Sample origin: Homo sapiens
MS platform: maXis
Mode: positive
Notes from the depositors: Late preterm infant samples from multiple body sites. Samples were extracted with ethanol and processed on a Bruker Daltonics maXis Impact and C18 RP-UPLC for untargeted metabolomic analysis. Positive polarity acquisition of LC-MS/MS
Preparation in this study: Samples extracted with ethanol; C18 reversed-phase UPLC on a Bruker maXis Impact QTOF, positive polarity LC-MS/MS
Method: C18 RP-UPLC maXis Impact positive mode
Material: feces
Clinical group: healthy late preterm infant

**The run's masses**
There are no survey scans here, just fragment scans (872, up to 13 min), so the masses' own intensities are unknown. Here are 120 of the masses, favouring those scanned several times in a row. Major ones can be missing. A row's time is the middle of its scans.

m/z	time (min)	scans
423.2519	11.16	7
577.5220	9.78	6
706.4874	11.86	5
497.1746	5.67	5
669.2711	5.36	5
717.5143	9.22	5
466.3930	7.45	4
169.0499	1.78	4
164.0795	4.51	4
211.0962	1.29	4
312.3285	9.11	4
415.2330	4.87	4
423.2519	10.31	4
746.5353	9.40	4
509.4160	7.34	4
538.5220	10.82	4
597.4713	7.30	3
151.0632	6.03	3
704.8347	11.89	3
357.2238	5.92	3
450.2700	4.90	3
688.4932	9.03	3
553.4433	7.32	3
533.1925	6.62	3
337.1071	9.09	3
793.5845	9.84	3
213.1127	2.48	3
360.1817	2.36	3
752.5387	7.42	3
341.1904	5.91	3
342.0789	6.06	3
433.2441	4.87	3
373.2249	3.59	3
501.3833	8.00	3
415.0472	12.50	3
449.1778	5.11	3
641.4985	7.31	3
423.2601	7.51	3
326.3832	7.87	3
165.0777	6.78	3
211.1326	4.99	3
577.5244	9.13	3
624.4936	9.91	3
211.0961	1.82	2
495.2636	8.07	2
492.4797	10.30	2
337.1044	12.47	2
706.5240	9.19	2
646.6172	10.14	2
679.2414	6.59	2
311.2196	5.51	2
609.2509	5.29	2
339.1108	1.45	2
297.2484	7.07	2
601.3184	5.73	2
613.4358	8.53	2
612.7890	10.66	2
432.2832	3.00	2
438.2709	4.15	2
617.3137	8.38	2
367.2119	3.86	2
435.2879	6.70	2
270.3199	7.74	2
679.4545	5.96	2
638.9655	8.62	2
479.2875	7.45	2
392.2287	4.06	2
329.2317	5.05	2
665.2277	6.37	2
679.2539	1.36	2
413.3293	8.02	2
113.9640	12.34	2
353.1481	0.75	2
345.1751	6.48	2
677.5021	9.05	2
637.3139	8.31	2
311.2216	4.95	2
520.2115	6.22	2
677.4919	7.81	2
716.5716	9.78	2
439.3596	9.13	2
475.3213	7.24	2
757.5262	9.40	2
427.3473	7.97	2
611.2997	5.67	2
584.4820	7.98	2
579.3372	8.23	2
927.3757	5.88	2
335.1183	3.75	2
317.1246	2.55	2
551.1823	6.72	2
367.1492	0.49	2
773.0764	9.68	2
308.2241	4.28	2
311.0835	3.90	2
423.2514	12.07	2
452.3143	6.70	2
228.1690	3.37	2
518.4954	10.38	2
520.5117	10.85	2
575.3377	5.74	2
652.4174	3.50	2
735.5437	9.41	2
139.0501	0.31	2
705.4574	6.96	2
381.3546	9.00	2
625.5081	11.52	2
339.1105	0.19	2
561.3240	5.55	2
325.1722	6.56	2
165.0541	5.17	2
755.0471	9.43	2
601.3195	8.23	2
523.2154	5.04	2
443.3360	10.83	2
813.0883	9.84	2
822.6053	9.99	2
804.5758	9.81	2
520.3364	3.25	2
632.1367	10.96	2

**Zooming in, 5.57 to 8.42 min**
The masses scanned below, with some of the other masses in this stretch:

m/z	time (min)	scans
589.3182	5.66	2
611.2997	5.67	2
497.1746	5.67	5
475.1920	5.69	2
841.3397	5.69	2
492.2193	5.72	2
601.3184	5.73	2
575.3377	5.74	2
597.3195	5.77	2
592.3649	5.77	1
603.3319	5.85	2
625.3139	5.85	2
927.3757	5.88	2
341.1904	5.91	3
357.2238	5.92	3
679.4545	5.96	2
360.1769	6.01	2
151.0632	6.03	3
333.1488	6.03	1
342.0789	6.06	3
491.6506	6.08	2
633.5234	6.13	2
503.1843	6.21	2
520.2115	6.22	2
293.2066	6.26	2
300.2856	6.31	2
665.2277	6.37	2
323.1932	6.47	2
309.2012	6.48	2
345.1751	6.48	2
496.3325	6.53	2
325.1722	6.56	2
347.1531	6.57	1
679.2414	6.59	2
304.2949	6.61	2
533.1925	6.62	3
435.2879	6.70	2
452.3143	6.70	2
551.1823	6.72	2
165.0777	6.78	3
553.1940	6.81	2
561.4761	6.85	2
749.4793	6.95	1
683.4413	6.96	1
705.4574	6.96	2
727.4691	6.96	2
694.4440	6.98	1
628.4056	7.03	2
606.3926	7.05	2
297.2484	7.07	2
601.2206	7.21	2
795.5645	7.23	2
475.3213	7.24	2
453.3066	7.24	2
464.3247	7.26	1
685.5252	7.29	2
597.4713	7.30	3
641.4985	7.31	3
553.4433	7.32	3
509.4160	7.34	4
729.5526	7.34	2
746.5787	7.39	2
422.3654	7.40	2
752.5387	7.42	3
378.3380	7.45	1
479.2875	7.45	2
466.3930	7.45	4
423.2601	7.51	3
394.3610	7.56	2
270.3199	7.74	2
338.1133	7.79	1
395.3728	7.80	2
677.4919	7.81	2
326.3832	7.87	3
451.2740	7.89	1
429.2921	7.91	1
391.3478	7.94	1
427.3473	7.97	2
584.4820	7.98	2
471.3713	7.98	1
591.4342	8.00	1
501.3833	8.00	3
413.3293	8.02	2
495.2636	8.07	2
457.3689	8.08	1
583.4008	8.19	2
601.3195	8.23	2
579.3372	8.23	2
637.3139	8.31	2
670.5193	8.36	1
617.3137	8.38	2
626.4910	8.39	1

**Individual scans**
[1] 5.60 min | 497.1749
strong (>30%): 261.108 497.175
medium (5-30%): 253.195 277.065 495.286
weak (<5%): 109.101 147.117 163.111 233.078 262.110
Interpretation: Ion formula probably C25H30NaO9+. A better scan would help confirm this.
Assigned peaks:
  497.175 = C25H30NaO9+ precursor
  261.108 = C13H18NaO4+
  233.078 = C11H14NaO4+
  147.117 = C11H15+

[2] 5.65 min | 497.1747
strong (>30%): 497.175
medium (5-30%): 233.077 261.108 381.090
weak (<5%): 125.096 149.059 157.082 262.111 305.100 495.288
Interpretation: Ion formula probably C25H30NaO9+. A better scan would help confirm this.
Assigned peaks:
  497.175 = C25H30NaO9+ precursor
  261.108 = C13H18NaO4+
  233.077 = C11H14NaO4+
  157.082 = C6H14NaO3+

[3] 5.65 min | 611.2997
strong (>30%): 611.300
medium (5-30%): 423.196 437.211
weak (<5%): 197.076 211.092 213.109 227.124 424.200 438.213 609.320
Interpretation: Ion formula probably C29H48NaO12+.
Assigned peaks:
  611.300 = C29H48NaO12+ precursor
  437.211 = C21H34NaO8+
  423.196 = C20H32NaO8+
  227.124 = C10H20NaO4+
  213.109 = C9H18NaO4+

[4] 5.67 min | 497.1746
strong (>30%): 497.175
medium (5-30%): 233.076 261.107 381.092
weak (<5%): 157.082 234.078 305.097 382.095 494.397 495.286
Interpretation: Ion formula probably C25H30NaO9+. A better scan would help confirm this.

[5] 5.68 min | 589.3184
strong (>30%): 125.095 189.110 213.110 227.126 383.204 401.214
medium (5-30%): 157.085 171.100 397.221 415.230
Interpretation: Ion formula probably C29H49O12+.
Assigned peaks:
  415.230 = C21H35O8+
  401.214 = C20H33O8+
  397.221 = C21H33O7+
  383.204 = C20H31O7+
  227.126 = C12H19O4+
  171.100 = C9H15O3+
  157.085 = C8H13O3+
  125.095 = C8H13O+

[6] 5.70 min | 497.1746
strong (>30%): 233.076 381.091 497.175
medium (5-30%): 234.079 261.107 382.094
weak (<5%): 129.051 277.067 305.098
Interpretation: Ion formula probably C25H30NaO9+. A better scan would help confirm this.

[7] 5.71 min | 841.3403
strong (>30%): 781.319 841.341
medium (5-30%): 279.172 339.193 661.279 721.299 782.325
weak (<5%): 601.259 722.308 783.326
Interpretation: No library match. No confident formula. Precursor loses C2H4O2 to 781.319, C6H12O6 to 661.279.

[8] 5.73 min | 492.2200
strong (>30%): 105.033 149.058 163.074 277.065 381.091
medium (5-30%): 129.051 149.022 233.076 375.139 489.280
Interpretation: Ion formula probably C25H34NO9+. This ion alone may not settle the call.

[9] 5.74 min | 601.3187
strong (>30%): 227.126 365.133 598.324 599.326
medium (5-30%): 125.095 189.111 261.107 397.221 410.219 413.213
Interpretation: Ion formula probably C30H49O12+. A better scan would help confirm this. Much of the strong signal is not assigned to this ion.

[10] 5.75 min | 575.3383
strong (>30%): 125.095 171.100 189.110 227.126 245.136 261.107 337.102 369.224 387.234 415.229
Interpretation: Ion formula probably C29H51O11+.
Assigned peaks:
  415.229 = C21H35O8+
  387.234 = C20H35O7+
  369.224 = C20H33O6+
  245.136 = C19H17+
  227.126 = C12H19O4+
  125.095 = C8H13O+

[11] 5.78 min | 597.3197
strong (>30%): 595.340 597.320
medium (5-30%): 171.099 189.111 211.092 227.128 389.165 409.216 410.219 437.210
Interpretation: Ion formula probably C29H50NaO11+. A better scan would help confirm this.

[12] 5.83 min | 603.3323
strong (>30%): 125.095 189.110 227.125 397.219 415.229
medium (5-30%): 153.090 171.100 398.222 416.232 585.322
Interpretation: Ion formula probably C30H49O12+. The selected precursor is its M+2 isotope peak.

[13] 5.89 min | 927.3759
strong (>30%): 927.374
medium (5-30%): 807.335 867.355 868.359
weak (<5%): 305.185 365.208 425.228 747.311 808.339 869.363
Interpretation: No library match. No confident formula. Precursor loses C2H4O2 to 867.355, C6H12O6 to 747.311.

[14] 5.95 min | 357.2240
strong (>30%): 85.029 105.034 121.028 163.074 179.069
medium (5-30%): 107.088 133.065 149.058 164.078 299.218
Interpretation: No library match. No confident formula. By mass alone: 85.029 C4H5O2+.

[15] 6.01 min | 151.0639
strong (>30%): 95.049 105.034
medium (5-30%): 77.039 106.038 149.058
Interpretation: Ion formula probably C6H7N4O+. A better scan would help confirm this. Much of the strong signal is not assigned to this ion.

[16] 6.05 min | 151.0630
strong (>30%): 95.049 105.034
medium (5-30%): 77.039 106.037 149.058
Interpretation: The ion is C6H7N4O+. A better scan would help confirm this. Much of the strong signal is not assigned to this ion.

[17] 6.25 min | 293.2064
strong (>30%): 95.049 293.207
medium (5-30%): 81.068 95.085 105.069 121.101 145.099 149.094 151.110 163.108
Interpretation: Ion formula probably C16H30NaO3+. A better scan would help confirm this.
Assigned peaks:
  293.207 = C16H30NaO3+ precursor
  163.108 = C9H16NaO+
  151.110 = C8H16NaO+
  149.094 = C8H14NaO+

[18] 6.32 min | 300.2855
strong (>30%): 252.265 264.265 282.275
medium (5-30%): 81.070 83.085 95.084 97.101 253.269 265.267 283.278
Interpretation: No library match. No confident formula. Precursor loses H2O to 282.275, 2 H2O to 264.265. By mass alone: 97.101 C7H13+, 83.085 C6H11+.

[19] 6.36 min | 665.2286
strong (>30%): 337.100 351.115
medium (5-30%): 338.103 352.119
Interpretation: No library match. Candidate ion formulas, none certain: C35H37O13+ 0.14.

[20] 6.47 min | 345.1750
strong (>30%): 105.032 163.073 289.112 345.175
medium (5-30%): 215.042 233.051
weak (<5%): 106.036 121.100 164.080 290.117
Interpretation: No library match. Candidate ion formulas, none certain: C18H25N4OS+ 0.11. Precursor loses C4H8 to 289.112.

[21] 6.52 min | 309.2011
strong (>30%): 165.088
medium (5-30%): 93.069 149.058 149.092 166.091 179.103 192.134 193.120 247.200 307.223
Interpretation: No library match. Candidate ion formulas, none certain: C13H29N2O6+ 0.44.

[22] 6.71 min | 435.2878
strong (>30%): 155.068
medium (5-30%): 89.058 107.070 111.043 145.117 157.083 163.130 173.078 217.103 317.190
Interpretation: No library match. No confident formula. By mass alone: 107.070 C4H11O3+, 89.058 C4H9O2+.

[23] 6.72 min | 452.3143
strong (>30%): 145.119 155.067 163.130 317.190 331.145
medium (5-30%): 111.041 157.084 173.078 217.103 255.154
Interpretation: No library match. No confident formula.

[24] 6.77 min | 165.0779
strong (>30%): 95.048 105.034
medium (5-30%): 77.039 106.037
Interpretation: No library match. Candidate ion formulas, none certain: C7H9N4O+ 0.76. Top candidate: [M+H]+ of C7H8N4O.

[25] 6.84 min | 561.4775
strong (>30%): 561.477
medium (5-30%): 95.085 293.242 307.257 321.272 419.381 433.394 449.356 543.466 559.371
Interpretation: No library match. No confident formula. Precursor loses H2O to 543.466.

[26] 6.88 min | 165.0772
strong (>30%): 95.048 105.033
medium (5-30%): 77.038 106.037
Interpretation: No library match. Candidate ion formulas, none certain: C7H9N4O+ 0.57.

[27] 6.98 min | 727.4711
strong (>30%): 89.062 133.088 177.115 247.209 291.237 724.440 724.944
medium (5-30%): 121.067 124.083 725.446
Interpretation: Ion formula probably C37H68NaO12+. This ion alone may not settle the call.

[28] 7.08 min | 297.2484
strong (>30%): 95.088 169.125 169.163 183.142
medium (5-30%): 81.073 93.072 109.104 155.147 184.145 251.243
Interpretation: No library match. No confident formula. Precursor loses CH2O2 to 251.243.

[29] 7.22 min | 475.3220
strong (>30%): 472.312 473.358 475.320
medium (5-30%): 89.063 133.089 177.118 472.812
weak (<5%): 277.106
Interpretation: Ion formula probably C27H43N2O5+. This spectrum alone may not be enough to confirm it.

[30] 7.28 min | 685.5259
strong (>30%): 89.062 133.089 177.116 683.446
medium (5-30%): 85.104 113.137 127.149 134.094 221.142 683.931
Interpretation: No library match. No confident formula. By mass alone: 127.149 C9H19+.

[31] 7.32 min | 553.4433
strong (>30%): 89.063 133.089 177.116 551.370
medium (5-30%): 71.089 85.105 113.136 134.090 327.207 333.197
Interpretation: The ion is C28H61N2O8+. This ion alone may not settle the call.

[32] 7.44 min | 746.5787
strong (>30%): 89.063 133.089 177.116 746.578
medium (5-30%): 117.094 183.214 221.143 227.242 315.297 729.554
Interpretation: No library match. No confident formula. Precursor loses NH3 to 729.554.

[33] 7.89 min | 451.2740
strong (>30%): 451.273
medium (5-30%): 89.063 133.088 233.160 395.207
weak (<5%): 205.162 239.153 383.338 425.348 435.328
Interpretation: Ion formula probably C23H40NaO7+. This ion alone may not settle the call.

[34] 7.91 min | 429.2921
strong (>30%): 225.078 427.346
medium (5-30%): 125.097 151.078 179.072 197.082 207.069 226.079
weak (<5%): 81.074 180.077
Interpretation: Ion formula probably C23H41O7+. A better scan would help confirm this. Much of the strong signal is not assigned to this ion.

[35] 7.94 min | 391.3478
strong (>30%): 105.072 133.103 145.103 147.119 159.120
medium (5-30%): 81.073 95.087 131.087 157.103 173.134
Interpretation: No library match. No confident formula. By mass alone: 95.087 C7H11+.

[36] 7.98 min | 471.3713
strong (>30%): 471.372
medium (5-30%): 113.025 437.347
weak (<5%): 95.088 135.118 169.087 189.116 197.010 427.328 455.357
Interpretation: Ion formula probably C27H51O6+. A better scan would help confirm this.

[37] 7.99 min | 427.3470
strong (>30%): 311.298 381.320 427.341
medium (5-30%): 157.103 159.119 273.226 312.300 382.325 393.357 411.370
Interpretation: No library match. No confident formula. Precursor loses H2S to 393.357.

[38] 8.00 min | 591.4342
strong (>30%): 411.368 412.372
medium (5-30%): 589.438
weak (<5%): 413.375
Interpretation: Ion formula probably C35H59O7+. A better scan would help confirm this.
Assigned peaks:
  411.368 = C29H47O+
Candidates for C35H58O7 [M+H]+, with the chance of each:
  CCC(CCC(C)C1CCC2C3C(=O)C=C4CC(OC5OC(CO)C(O)C(O)C5O)CCC4(C)C3CCC12C)C(C)C: 0.18
  something else: 0.82

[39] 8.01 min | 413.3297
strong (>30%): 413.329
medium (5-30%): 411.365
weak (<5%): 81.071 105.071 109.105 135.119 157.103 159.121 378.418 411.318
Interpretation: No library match. No confident formula. By mass alone: 135.119 C10H15+, 81.071 C6H9+.

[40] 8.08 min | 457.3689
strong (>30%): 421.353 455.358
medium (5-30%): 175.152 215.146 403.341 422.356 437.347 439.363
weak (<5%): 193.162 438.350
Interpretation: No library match. Candidate ion formulas, none certain: C30H49O3+ 0.67. Assuming C30H49O3+: assigned product ions: 439.363 C30H47O2+, 421.353 C30H45O+, 403.341 C30H43+, 215.146 C15H19O+.

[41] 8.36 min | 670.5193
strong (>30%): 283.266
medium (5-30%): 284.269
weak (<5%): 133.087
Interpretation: [M+NH4]+ of C34H68O11; probably CCCCCCCCCCCCCCCC(=O)OCCOCCOCCOCCOCCOCCOCCOCCOCCO or a near isomer.
Assigned peaks:
  283.266 = C18H35O2+
  133.087 = C6H13O3+

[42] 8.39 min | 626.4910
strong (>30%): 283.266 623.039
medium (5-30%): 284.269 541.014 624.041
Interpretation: The ion is C32H68NO10+. Much of the strong signal is not assigned to this ion.

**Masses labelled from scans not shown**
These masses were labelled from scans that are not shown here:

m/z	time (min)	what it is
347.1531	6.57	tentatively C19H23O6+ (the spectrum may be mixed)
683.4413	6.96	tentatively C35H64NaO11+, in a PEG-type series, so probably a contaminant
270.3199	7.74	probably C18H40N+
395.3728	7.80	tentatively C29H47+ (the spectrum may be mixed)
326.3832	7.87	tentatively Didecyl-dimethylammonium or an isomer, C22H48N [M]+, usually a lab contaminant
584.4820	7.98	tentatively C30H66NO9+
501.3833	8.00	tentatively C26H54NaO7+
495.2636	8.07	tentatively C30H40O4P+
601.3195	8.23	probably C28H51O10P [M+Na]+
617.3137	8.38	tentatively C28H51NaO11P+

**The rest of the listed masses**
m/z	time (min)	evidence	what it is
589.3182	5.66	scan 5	tentatively C29H49O12+
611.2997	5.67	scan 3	tentatively C29H48NaO12+
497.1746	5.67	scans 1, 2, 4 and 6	tentatively C25H30NaO9+
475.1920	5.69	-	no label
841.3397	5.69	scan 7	no label
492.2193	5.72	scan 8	tentatively C25H34NO9+
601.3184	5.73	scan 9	tentatively C30H49O12+ (the spectrum may be mixed)
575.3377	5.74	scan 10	tentatively C29H51O11+
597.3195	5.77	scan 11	tentatively C29H50NaO11+
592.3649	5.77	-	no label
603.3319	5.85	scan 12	perhaps an isotope peak of C30H49O12+
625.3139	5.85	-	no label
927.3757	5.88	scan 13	no label
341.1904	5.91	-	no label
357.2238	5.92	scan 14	no label
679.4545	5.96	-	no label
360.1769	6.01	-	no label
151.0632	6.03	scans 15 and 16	tentatively C6H7N4O+ (the spectrum may be mixed)
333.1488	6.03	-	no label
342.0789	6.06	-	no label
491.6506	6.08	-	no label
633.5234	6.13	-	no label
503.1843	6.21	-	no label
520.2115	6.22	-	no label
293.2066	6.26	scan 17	tentatively C16H30NaO3+
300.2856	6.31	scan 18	no label
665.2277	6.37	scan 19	no label
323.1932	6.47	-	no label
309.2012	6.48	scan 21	no label
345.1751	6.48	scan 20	no label
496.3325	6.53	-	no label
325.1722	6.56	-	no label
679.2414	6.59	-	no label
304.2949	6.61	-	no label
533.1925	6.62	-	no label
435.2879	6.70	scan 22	no label
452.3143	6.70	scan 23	no label
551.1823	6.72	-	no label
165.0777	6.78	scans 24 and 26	no label
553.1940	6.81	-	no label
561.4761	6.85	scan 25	no label
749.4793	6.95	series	likely an ethoxylated polymer, one of a series 44.026 Da apart in neutral mass
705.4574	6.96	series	likely an ethoxylated polymer, one of a series 44.026 Da apart in neutral mass
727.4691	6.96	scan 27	tentatively C37H68NaO12+, in a PEG-type series, so probably a contaminant
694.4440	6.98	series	likely an ethoxylated polymer, one of a series 44.026 Da apart in neutral mass
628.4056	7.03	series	likely an ethoxylated polymer, one of a series 44.026 Da apart in neutral mass
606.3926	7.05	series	likely an ethoxylated polymer, one of a series 44.026 Da apart in neutral mass
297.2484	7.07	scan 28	no label
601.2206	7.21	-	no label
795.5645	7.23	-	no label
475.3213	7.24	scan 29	tentatively C27H43N2O5+
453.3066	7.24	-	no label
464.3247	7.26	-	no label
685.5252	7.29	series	likely an ethoxylated polymer, one of a series 44.026 Da apart in neutral mass
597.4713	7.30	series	likely an ethoxylated polymer, one of a series 44.026 Da apart in neutral mass
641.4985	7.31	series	likely an ethoxylated polymer, one of a series 44.026 Da apart in neutral mass
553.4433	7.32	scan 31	probably C28H61N2O8+
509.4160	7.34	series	likely an ethoxylated polymer, one of a series 44.026 Da apart in neutral mass
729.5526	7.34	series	likely an ethoxylated polymer, one of a series 44.026 Da apart in neutral mass
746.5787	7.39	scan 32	no label
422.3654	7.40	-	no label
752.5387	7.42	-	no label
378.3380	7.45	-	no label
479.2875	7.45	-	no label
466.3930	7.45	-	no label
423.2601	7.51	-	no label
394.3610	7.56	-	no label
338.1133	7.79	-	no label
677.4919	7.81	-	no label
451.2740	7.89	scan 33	tentatively C23H40NaO7+
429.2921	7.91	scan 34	tentatively C23H41O7+ (the spectrum may be mixed)
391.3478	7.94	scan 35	no label
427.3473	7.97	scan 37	no label
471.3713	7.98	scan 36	tentatively C27H51O6+
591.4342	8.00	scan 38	tentatively C35H59O7+
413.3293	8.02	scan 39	no label
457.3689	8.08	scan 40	no label
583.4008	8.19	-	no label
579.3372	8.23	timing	probably [M+H]+ of the molecule that gives 601.3195 (C28H51O10P)
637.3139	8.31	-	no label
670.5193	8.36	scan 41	likely CCCCCCCCCCCCCCCC(=O)OCCOCCOCCOCCOCCOCCOCCOCCOCCO or an isomer, C34H68O11 [M+NH4]+, usually a lab contaminant
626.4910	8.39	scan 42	probably C32H68NO10+ (the spectrum may be mixed)

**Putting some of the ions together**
- At 8.23 min, 2 masses probably come from one molecule, C28H51O10P: 601.3195 [M+Na]+ and 579.3372 [M+H]+.